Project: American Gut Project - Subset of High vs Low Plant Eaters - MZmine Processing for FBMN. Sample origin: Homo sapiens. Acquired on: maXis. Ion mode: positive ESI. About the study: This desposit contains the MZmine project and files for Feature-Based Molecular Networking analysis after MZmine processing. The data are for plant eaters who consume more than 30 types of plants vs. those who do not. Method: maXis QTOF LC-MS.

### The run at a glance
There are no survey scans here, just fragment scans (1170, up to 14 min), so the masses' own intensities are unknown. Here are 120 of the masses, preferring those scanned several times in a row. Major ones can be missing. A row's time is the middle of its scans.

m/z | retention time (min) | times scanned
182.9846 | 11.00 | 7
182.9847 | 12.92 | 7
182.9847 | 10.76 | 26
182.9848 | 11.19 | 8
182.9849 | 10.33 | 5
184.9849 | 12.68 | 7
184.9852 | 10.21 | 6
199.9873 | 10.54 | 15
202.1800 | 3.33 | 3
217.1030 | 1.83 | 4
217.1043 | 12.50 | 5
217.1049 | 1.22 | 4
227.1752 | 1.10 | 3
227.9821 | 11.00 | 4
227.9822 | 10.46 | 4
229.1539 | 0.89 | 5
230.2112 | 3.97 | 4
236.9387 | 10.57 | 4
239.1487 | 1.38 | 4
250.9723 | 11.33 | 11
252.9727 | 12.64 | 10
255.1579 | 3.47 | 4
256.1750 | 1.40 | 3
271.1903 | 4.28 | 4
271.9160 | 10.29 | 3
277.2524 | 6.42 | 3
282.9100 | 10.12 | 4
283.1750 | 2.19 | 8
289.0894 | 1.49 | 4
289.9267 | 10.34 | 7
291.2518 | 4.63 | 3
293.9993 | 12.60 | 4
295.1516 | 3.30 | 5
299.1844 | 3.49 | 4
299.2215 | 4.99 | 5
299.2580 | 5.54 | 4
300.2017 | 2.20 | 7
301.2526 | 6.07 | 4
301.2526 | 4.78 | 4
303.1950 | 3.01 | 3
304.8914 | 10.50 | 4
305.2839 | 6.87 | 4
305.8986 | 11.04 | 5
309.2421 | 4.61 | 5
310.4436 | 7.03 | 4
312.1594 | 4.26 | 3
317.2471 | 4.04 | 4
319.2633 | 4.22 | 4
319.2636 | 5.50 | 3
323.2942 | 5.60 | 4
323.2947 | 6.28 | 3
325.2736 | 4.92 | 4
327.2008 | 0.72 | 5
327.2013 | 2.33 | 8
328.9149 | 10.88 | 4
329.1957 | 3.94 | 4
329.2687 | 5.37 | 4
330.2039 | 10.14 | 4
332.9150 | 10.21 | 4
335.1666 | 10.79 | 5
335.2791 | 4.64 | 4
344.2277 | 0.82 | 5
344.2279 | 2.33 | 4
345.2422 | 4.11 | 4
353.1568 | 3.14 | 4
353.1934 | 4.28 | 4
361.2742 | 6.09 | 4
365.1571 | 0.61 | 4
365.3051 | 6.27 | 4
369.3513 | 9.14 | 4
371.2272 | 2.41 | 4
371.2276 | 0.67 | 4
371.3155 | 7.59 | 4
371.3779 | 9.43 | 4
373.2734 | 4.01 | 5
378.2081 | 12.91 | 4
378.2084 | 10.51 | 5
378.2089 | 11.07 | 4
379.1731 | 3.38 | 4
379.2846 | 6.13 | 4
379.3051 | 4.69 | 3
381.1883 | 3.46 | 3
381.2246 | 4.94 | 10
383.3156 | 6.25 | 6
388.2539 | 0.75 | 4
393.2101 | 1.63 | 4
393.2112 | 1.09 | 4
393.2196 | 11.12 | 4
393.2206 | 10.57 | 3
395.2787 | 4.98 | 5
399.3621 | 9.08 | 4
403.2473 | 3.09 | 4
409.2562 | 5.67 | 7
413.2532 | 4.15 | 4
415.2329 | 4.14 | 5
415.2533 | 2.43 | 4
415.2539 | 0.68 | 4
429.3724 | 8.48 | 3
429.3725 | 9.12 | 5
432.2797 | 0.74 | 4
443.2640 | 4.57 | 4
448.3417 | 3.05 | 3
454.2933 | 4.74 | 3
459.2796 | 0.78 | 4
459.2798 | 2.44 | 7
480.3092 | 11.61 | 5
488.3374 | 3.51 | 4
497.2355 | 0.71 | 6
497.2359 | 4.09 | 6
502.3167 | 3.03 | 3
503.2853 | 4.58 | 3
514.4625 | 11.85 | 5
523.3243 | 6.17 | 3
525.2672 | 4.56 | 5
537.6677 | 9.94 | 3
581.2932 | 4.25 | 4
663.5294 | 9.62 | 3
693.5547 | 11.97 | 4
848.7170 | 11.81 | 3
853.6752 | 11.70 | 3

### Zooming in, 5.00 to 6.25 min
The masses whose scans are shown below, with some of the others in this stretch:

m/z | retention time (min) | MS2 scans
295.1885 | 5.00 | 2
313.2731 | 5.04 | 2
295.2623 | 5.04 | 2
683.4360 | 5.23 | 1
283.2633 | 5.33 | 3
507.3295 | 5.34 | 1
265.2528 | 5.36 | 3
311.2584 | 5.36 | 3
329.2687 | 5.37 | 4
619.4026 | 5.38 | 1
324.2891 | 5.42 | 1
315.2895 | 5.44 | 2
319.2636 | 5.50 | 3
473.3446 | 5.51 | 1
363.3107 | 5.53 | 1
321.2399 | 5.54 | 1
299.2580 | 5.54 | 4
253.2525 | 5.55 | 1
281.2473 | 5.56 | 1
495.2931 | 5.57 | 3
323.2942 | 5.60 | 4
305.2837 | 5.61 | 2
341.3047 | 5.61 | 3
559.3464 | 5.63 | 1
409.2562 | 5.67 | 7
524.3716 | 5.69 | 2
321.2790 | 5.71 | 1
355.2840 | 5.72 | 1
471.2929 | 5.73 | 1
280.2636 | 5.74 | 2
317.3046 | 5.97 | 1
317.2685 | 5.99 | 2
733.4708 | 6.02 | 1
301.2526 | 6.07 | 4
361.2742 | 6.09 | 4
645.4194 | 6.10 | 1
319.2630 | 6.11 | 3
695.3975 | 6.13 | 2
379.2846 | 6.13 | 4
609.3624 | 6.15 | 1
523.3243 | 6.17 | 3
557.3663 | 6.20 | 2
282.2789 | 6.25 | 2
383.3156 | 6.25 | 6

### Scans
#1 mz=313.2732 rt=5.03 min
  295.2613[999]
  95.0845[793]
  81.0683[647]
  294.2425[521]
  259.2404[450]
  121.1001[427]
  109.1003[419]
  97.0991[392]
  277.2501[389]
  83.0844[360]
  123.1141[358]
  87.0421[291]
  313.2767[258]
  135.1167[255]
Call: Likely formula C19H36O3 ([M+H]+, ion C19H37O3+).
Peak assignments: 295.2613 C19H35O2+ loss of H2O | 277.2501 C19H33O+ loss of 2 H2O | 259.2404 C19H31+ loss of 3 H2O | 135.1167 C10H15+ | 121.1001 C9H13+ | 109.1003 C8H13+ | 95.0845 C7H11+ | 83.0844 C6H11+

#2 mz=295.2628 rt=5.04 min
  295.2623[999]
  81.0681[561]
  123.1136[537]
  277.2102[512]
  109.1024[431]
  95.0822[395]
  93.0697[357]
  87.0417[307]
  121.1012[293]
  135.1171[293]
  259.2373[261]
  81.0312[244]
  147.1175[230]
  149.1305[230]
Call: Comes out with scan 1, and the two masses fit one molecule, C19H36O3, as [M+H]+ there and [M+H-H2O]+ here. So this ion is probably C19H35O2+.

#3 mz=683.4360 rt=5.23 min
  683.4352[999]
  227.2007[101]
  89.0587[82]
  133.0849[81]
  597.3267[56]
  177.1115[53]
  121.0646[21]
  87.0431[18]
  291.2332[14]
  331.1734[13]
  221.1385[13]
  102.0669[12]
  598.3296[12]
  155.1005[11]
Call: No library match. No confident formula. Fragments with one fitting formula: 121.0646 C8H9O+, 89.0587 C4H9O2+, 87.0431 C4H7O2+. Often a marker: 89.0587 (polyethylene glycol unit); isomers are possible.

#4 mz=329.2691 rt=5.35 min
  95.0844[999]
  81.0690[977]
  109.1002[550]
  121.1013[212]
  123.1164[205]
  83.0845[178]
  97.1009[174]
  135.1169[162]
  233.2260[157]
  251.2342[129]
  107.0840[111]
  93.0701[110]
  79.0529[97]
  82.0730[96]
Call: Tentatively Avocadene 1-acetate, C=CCCCCCCCCCCCC(O)CC(O)COC(C)=O or a related isomer (C19H36O4, [M+H]+). Likely class: Fatty Acyls.
Peak assignments: 233.2260 C17H29+ | 135.1169 C10H15+ | 123.1164 C9H15+ | 121.1013 C9H13+ | 109.1002 C8H13+ | 97.1009 C7H13+ | 95.0844 C7H11+ | 93.0701 C7H9+ | 83.0845 C6H11+ | 81.0690 C6H9+

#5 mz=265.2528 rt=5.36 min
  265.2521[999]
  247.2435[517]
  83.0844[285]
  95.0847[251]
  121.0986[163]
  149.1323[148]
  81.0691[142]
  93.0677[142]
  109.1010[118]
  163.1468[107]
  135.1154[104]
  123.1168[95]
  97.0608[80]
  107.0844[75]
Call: Ion formula C18H33O+; adduct and structure open. Likely class: Fatty Acyls.
Peak assignments: 265.2521 C18H33O+ (precursor) | 163.1468 C12H19+ | 149.1323 C11H17+ | 135.1154 C10H15+ | 123.1168 C9H15+ | 109.1010 C8H13+ | 107.0844 C8H11+ | 95.0847 C7H11+ | 83.0844 C6H11+ | 81.0691 C6H9+

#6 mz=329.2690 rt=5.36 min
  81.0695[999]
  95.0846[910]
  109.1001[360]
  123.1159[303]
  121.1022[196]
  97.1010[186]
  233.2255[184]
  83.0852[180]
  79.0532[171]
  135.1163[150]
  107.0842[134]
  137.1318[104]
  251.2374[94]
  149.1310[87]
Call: Tentatively Avocadene 1-acetate, C=CCCCCCCCCCCCC(O)CC(O)COC(C)=O or a related isomer (C19H36O4, [M+H]+). Likely class: Fatty Acyls.
Peak assignments: 233.2255 C17H29+ | 149.1310 C11H17+ | 137.1318 C10H17+ | 135.1163 C10H15+ | 123.1159 C9H15+ | 109.1001 C8H13+ | 107.0842 C8H11+ | 97.1010 C7H13+ | 95.0846 C7H11+ | 83.0852 C6H11+ | 81.0695 C6H9+ | 79.0532 C6H7+

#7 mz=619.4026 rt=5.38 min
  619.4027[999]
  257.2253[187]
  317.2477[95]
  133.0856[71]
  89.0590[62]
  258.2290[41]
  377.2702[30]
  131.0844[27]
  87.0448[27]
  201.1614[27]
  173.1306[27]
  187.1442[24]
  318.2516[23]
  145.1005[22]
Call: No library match. No confident formula. Fragments with one fitting formula: 145.1005 C11H13+, 133.0856 C6H13O3+, 131.0844 C10H11+, 89.0590 C4H9O2+. Often a marker: 133.0856 (polyethylene glycol unit), 89.0590 (polyethylene glycol unit); isomers are possible.

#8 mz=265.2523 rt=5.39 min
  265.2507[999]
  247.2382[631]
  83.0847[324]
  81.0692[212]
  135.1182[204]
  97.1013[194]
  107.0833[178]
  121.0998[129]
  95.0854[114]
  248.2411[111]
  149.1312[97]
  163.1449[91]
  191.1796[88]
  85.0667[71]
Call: Ion formula C18H33O+; adduct and structure open.

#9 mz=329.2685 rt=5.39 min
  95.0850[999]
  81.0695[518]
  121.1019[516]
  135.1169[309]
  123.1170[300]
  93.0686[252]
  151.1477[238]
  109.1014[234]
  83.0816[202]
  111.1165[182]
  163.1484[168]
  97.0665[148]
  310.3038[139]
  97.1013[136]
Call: Tentatively Avocadene 1-acetate, C=CCCCCCCCCCCCC(O)CC(O)COC(C)=O or a related isomer (C19H36O4, [M+H]+). Likely class: Fatty Acyls.
Peak assignments: 151.1477 C11H19+ | 135.1169 C10H15+ | 123.1170 C9H15+ | 111.1165 C8H15+ | 109.1014 C8H13+ | 97.1013 C7H13+ | 95.0850 C7H11+ | 93.0686 C7H9+ | 81.0695 C6H9+

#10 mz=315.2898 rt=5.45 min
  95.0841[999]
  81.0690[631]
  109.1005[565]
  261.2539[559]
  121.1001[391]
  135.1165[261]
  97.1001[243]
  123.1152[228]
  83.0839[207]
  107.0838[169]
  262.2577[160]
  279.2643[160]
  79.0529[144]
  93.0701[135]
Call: Ion formula C19H39O3+; adduct and structure open. A better scan would help confirm this.
Peak assignments: 135.1165 C10H15+ | 121.1001 C9H13+ | 109.1005 C8H13+ | 97.1001 C7H13+ | 93.0701 C7H9+ | 81.0690 C6H9+ | 79.0529 C6H7+

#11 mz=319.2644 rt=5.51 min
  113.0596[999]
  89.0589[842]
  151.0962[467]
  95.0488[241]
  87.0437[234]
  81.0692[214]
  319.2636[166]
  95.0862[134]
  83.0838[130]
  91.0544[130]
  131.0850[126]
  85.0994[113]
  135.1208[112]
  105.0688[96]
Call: Ion formula C21H35O2+; adduct and structure open. A better scan would help confirm this.
Peak assignments: 319.2636 C21H35O2+ (precursor) | 131.0850 C10H11+ | 113.0596 C6H9O2+ | 105.0688 C8H9+ | 95.0488 C6H7O+ | 91.0544 C7H7+ | 87.0437 C4H7O2+ | 81.0692 C6H9+

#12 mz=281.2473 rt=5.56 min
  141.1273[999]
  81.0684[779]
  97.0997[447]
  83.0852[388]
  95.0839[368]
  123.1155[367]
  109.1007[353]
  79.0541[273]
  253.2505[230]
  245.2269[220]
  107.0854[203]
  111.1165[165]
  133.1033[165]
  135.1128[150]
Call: Ion formula C18H33O2+; adduct and structure open.
Peak assignments: 253.2505 C17H33O+ loss of CO | 141.1273 C9H17O+ | 123.1155 C9H15+ | 111.1165 C8H15+ | 109.1007 C8H13+ | 107.0854 C8H11+ | 83.0852 C6H11+ | 79.0541 C6H7+

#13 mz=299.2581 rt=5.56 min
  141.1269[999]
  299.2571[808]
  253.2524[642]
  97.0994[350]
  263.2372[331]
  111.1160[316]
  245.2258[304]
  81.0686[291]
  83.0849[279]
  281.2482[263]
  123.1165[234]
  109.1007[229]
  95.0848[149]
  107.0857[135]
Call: Likely formula C18H34O3 ([M+H]+, ion C18H35O3+). Likely class: Fatty Acyls.
Ranked candidates for C18H34O3 [M+H]+: 10-Oxooctadecanoic acid, CCCCCCCCC(=O)CCCCCCCCC(=O)O, p=0.26 | FA 18:1+1O, CCCCCCCCC1OC1CCCCCCCC(=O)O, p=0.05 | other, p=0.69
Peak assignments: 299.2571 C18H35O3+ (precursor) | 263.2372 C18H31O+ loss of 2 H2O | 253.2524 C17H33O+ loss of CH2O2 | 245.2258 C18H29+ loss of 3 H2O | 141.1269 C9H17O+ | 123.1165 C9H15+ | 111.1160 C8H15+ | 109.1007 C8H13+ | 107.0857 C8H11+ | 95.0848 C7H11+ | 83.0849 C6H11+ | 81.0686 C6H9+

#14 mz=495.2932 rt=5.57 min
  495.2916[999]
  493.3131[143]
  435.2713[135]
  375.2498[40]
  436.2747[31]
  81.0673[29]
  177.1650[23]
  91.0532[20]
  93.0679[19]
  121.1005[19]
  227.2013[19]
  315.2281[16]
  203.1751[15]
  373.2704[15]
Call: Best ion formula, uncertain: C25H44NaO8+.
Peak assignments: 495.2916 C25H44NaO8+ (precursor) | 315.2281 C19H32NaO2+ | 121.1005 C9H13+ | 91.0532 C7H7+

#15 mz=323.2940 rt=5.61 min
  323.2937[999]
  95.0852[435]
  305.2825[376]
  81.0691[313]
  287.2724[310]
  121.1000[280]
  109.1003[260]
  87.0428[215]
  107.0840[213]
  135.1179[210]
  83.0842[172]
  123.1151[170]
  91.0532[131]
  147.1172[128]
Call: Ion formula C21H39O2+; adduct and structure open.
Peak assignments: 323.2937 C21H39O2+ (precursor) | 305.2825 C21H37O+ loss of H2O | 287.2724 C21H35+ loss of 2 H2O | 121.1000 C9H13+ | 109.1003 C8H13+ | 95.0852 C7H11+ | 91.0532 C7H7+ | 87.0428 C4H7O2+ | 83.0842 C6H11+ | 81.0691 C6H9+

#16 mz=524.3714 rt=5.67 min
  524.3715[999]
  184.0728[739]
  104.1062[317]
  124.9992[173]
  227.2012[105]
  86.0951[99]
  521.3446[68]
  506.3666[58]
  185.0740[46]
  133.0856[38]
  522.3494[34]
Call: LPC 18:0, C26H54NO7P, [M+H]+; lysophosphatidylcholine by its class-specific fragments. Branching and the place of the chain on the backbone are not determined.
Peak assignments: 524.3715 C26H55NO7P+ (precursor) | 184.0728 C5H15NO4P+ | 124.9992 C2H6O4P+ | 104.1062 C5H14NO+ | 86.0951 C5H12N+

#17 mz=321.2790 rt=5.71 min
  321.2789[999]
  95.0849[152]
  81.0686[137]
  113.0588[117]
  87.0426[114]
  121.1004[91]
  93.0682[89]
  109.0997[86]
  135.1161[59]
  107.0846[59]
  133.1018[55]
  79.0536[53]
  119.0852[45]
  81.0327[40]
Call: Ion formula C21H37O2+; adduct and structure open.
Peak assignments: 321.2789 C21H37O2+ (precursor) | 135.1161 C10H15+ | 121.1004 C9H13+ | 119.0852 C9H11+ | 113.0588 C6H9O2+ | 107.0846 C8H11+ | 95.0849 C7H11+ | 81.0686 C6H9+ | 81.0327 C5H5O+ | 79.0536 C6H7+

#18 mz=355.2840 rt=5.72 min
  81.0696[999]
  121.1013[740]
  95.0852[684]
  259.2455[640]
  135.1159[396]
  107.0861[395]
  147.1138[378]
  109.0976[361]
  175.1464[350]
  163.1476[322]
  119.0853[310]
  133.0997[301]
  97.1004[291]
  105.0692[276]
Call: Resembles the [M+H]+ spectrum of FA 20:2 (m/z 309.2788); the precursor differs by +CH2O2. Likely C21H38O4, observed as [M+H]+. The scaffold is a hypothesis.
Peak assignments: 175.1464 C13H19+ | 163.1476 C12H19+ | 135.1159 C10H15+ | 133.0997 C10H13+ | 121.1013 C9H13+ | 119.0853 C9H11+ | 105.0692 C8H9+ | 97.1004 C7H13+ | 95.0852 C7H11+ | 81.0696 C6H9+

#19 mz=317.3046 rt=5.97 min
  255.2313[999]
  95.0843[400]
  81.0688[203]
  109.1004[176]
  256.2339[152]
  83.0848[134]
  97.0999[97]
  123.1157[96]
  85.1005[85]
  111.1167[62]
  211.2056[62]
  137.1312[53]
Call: Likely formula C19H40O3 ([M+H]+, ion C19H41O3+). Likely class: Fatty Acyls.
Peak assignments: 255.2313 C16H31O2+ | 137.1312 C10H17+ | 123.1157 C9H15+ | 111.1167 C8H15+ | 109.1004 C8H13+ | 97.0999 C7H13+ | 95.0843 C7H11+ | 85.1005 C6H13+ | 83.0848 C6H11+ | 81.0688 C6H9+

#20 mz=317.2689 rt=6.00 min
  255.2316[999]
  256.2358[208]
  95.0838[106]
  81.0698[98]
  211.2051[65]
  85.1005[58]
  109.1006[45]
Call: Likely 2-(2-hydroxyethoxy)ethyl tetradecanoate, CCCCCCCCCCCCCC(=O)OCCOCCO or a close isomer (C18H36O4, [M+H]+). Likely class: Fatty Acyls.
Peak assignments: 255.2316 C16H31O2+ loss of C2H6O2 | 211.2051 C14H27O+ | 109.1006 C8H13+ | 85.1005 C6H13+ | 81.0698 C6H9+

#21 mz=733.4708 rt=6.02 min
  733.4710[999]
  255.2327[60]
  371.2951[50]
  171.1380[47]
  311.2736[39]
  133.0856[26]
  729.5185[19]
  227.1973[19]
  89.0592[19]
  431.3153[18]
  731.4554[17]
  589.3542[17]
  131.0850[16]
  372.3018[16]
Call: Best ion formula, uncertain: C36H70NaO13+. A better scan would help confirm this.

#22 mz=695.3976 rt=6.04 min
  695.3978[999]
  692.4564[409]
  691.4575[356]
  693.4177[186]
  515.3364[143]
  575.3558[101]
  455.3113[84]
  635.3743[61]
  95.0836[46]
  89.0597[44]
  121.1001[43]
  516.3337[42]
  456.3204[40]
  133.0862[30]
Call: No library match. No confident formula. Mass differences fit C2H4O2 to 635.3743. Fragments with one fitting formula: 133.0862 C6H13O3+, 121.1001 C9H13+, 89.0597 C4H9O2+.

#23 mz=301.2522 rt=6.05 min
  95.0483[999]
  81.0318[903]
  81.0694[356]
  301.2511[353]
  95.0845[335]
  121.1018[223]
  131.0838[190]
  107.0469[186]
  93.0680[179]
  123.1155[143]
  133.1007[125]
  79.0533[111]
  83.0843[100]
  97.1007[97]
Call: Ion formula C21H33O+; adduct and structure open.
Ranked candidates: 2-[(1E,8Z,11Z)-heptadeca-1,8,11-trienyl]furan, CCCCCC=CCC=CCCCCCC=Cc1ccco1 as [M+H]+, p=0.44 | 1,4-Epoxy-16-hydroxyheneicos-1,3,12,14-tetraene, CCCCCC(O)C=CC=CCCCCCCCc1ccco1 as [M+H-H2O]+, p=0.09 | other, p=0.47
Peak assignments: 301.2511 C21H33O+ (precursor) | 133.1007 C10H13+ | 123.1155 C9H15+ | 97.1007 C7H13+ | 95.0845 C7H11+ | 95.0483 C6H7O+ | 83.0843 C6H11+ | 81.0694 C6H9+ | 79.0533 C6H7+

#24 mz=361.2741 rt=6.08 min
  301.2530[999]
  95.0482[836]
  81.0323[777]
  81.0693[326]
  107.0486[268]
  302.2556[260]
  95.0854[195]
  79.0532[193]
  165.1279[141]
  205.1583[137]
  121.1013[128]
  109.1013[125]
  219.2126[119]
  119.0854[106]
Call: Best ion formula, uncertain: C23H37O3+.
Peak assignments: 301.2530 C21H33O+ loss of C2H4O2 | 205.1583 C14H21O+ | 121.1013 C9H13+ | 119.0854 C9H11+ | 109.1013 C8H13+ | 107.0486 C7H7O+ | 95.0854 C7H11+ | 95.0482 C6H7O+ | 81.0693 C6H9+ | 81.0323 C5H5O+ | 79.0532 C6H7+

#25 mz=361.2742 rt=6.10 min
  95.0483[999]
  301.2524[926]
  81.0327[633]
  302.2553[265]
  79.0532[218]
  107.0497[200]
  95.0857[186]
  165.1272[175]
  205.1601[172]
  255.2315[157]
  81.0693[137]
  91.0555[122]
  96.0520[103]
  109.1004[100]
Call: Best ion formula, uncertain: C23H37O3+.
Peak assignments: 301.2524 C21H33O+ loss of C2H4O2 | 255.2315 C16H31O2+ | 165.1272 C11H17O+ | 109.1004 C8H13+ | 95.0857 C7H11+ | 95.0483 C6H7O+ | 81.0693 C6H9+ | 81.0327 C5H5O+ | 79.0532 C6H7+

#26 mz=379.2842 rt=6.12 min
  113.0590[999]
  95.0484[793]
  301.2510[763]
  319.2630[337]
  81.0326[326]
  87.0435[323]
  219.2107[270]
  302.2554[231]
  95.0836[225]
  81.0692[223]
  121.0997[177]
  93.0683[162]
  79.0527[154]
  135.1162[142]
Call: Tentatively Persenone A, CCCCCC=CCC=CCCCCCC=CC(=O)CC(O)COC(C)=O or a related isomer (C23H38O4, [M+H]+).
Peak assignments: 319.2630 C21H35O2+ loss of C2H4O2 | 301.2510 C21H33O+ loss of C2H6O3 | 219.2107 C16H27+ | 135.1162 C10H15+ | 121.0997 C9H13+ | 113.0590 C6H9O2+ | 95.0484 C6H7O+ | 87.0435 C4H7O2+ | 81.0692 C6H9+ | 81.0326 C5H5O+

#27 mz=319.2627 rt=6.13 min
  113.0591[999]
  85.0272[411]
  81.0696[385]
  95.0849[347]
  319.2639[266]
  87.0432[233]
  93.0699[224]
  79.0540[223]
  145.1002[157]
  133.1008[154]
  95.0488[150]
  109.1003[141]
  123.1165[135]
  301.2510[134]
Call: Ion formula C21H35O2+; adduct and structure open.
Peak assignments: 319.2639 C21H35O2+ (precursor) | 301.2510 C21H33O+ loss of H2O | 145.1002 C11H13+ | 133.1008 C10H13+ | 123.1165 C9H15+ | 113.0591 C6H9O2+ | 109.1003 C8H13+ | 95.0849 C7H11+ | 95.0488 C6H7O+ | 93.0699 C7H9+ | 87.0432 C4H7O2+ | 85.0272 C4H5O2+ | 81.0696 C6H9+ | 79.0540 C6H7+

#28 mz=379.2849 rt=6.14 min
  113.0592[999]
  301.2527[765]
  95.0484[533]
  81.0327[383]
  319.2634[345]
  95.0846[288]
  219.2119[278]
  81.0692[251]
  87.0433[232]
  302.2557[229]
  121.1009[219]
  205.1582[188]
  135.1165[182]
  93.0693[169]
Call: Tentatively Persenone A, CCCCCC=CCC=CCCCCCC=CC(=O)CC(O)COC(C)=O or a related isomer (C23H38O4, [M+H]+).
Peak assignments: 319.2634 C21H35O2+ loss of C2H4O2 | 301.2527 C21H33O+ loss of C2H6O3 | 205.1582 C14H21O+ | 135.1165 C10H15+ | 121.1009 C9H13+ | 113.0592 C6H9O2+ | 95.0846 C7H11+ | 95.0484 C6H7O+ | 93.0693 C7H9+ | 87.0433 C4H7O2+ | 81.0692 C6H9+ | 81.0327 C5H5O+

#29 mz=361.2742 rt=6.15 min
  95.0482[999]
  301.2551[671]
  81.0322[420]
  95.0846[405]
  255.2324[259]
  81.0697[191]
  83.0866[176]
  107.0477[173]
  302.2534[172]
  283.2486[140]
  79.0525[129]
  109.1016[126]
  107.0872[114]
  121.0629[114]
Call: Comes out with scan 26, and together they fit one molecule, C23H38O4, as [M+H]+ there and [M+H-H2O]+ here. That would make the ion C23H37O3+.

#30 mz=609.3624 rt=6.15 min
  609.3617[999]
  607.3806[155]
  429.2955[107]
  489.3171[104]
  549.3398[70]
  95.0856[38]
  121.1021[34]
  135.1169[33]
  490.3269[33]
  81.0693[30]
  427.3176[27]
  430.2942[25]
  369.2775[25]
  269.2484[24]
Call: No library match. No confident formula. Mass differences fit C2H4O2 to 549.3398, C6H12O6 to 429.2955. Fragments with one fitting formula: 135.1169 C10H15+, 95.0856 C7H11+, 81.0693 C6H9+.

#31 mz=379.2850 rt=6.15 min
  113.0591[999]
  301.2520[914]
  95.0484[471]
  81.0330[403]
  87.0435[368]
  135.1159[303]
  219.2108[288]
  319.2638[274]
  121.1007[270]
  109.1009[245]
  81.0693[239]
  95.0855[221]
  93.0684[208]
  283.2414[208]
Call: Tentatively Persenone A, CCCCCC=CCC=CCCCCCC=CC(=O)CC(O)COC(C)=O or a related isomer (C23H38O4, [M+H]+).
Peak assignments: 301.2520 C21H33O+ loss of C2H6O3 | 283.2414 C21H31+ | 219.2108 C16H27+ | 135.1159 C10H15+ | 121.1007 C9H13+ | 113.0591 C6H9O2+ | 109.1009 C8H13+ | 95.0855 C7H11+ | 95.0484 C6H7O+ | 87.0435 C4H7O2+ | 81.0693 C6H9+ | 81.0330 C5H5O+

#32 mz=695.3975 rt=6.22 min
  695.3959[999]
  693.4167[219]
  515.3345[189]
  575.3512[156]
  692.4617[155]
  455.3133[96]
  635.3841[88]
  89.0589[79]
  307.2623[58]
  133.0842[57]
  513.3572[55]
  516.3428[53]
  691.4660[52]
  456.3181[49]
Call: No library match. No confident formula. Mass differences fit C6H12O6 to 515.3345. Fragments with one fitting formula: 89.0589 C4H9O2+. Often a marker: 89.0589 (polyethylene glycol unit); isomers are possible.

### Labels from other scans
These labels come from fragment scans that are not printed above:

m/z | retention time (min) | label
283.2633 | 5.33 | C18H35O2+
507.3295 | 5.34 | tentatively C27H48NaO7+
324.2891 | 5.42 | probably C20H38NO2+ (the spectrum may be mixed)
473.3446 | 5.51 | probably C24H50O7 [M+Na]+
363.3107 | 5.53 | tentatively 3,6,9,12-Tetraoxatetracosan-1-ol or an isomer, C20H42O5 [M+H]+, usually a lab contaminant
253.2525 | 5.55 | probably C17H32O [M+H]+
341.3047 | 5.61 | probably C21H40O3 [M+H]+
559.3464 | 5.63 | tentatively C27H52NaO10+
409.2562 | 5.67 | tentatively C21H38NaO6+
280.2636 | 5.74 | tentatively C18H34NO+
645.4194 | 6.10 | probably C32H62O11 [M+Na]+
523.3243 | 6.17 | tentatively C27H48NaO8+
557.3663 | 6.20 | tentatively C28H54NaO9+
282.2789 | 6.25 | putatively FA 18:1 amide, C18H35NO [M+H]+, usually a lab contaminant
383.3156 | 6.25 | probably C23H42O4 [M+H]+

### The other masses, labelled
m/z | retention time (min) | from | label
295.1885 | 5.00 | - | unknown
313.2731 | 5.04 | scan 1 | probably C19H36O3 [M+H]+
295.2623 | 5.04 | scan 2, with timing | probably [M+H-H2O]+ of the molecule that gives 313.2731 (C19H36O3)
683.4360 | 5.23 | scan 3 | unknown
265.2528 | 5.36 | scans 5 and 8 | C18H33O+
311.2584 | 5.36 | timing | probably [M+H-H2O]+ of the molecule that gives 329.2687 (tentatively Avocadene 1-acetate or an isomer)
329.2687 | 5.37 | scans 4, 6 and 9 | tentatively Avocadene 1-acetate or an isomer, C19H36O4 [M+H]+
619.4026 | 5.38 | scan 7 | unknown
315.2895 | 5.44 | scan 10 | probably C19H39O3+
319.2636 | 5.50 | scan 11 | probably C21H35O2+
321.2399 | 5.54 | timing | probably [M+Na]+ of the molecule that gives 299.2580 (C18H34O3)
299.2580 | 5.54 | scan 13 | probably C18H34O3 [M+H]+
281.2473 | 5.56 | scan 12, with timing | probably [M+H-H2O]+ of the molecule that gives 299.2580 (C18H34O3)
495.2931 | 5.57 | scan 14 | tentatively C25H44NaO8+
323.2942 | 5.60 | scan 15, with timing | probably [M+H-H2O]+ of the molecule that gives 341.3047 (C21H40O3)
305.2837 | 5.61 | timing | probably [M+H-2H2O]+ of the molecule that gives 341.3047 (C21H40O3)
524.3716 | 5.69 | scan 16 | LPC 18:0, C26H54NO7P [M+H]+
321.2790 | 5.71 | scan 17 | C21H37O2+
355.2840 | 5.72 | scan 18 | probably C21H38O4 [M+H]+
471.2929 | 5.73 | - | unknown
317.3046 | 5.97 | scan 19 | probably C19H40O3 [M+H]+
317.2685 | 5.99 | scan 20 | likely 2-(2-hydroxyethoxy)ethyl tetradecanoate or an isomer, C18H36O4 [M+H]+, usually a lab contaminant
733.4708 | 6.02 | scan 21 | tentatively C36H70NaO13+
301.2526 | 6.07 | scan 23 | C21H33O+
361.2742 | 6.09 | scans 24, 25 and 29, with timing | probably [M+H-H2O]+ of the molecule that gives 379.2846 (tentatively Persenone A or an isomer)
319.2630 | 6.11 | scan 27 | C21H35O2+
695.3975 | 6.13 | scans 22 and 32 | unknown
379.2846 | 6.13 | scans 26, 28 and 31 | tentatively Persenone A or an isomer, C23H38O4 [M+H]+
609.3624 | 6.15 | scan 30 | unknown

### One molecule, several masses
- At 5.04 min, 2 masses probably come from one molecule, C19H36O3: 313.2731 [M+H]+ and 295.2623 [M+H-H2O]+.
- At 5.37 min, 2 masses probably come from one molecule, tentatively Avocadene 1-acetate or an isomer (C19H36O4): 329.2687 [M+H]+ and 311.2584 [M+H-H2O]+.
- At 5.54 min, 3 masses probably come from one molecule, C18H34O3: 299.2580 [M+H]+, 321.2399 [M+Na]+ and 281.2473 [M+H-H2O]+.
- At 5.61 min, 3 masses probably come from one molecule, C21H40O3: 341.3047 [M+H]+, 323.2942 [M+H-H2O]+ and 305.2837 [M+H-2H2O]+.
- At 6.13 min, 2 masses probably come from one molecule, tentatively Persenone A or an isomer (C23H38O4): 379.2846 [M+H]+ and 361.2742 [M+H-H2O]+.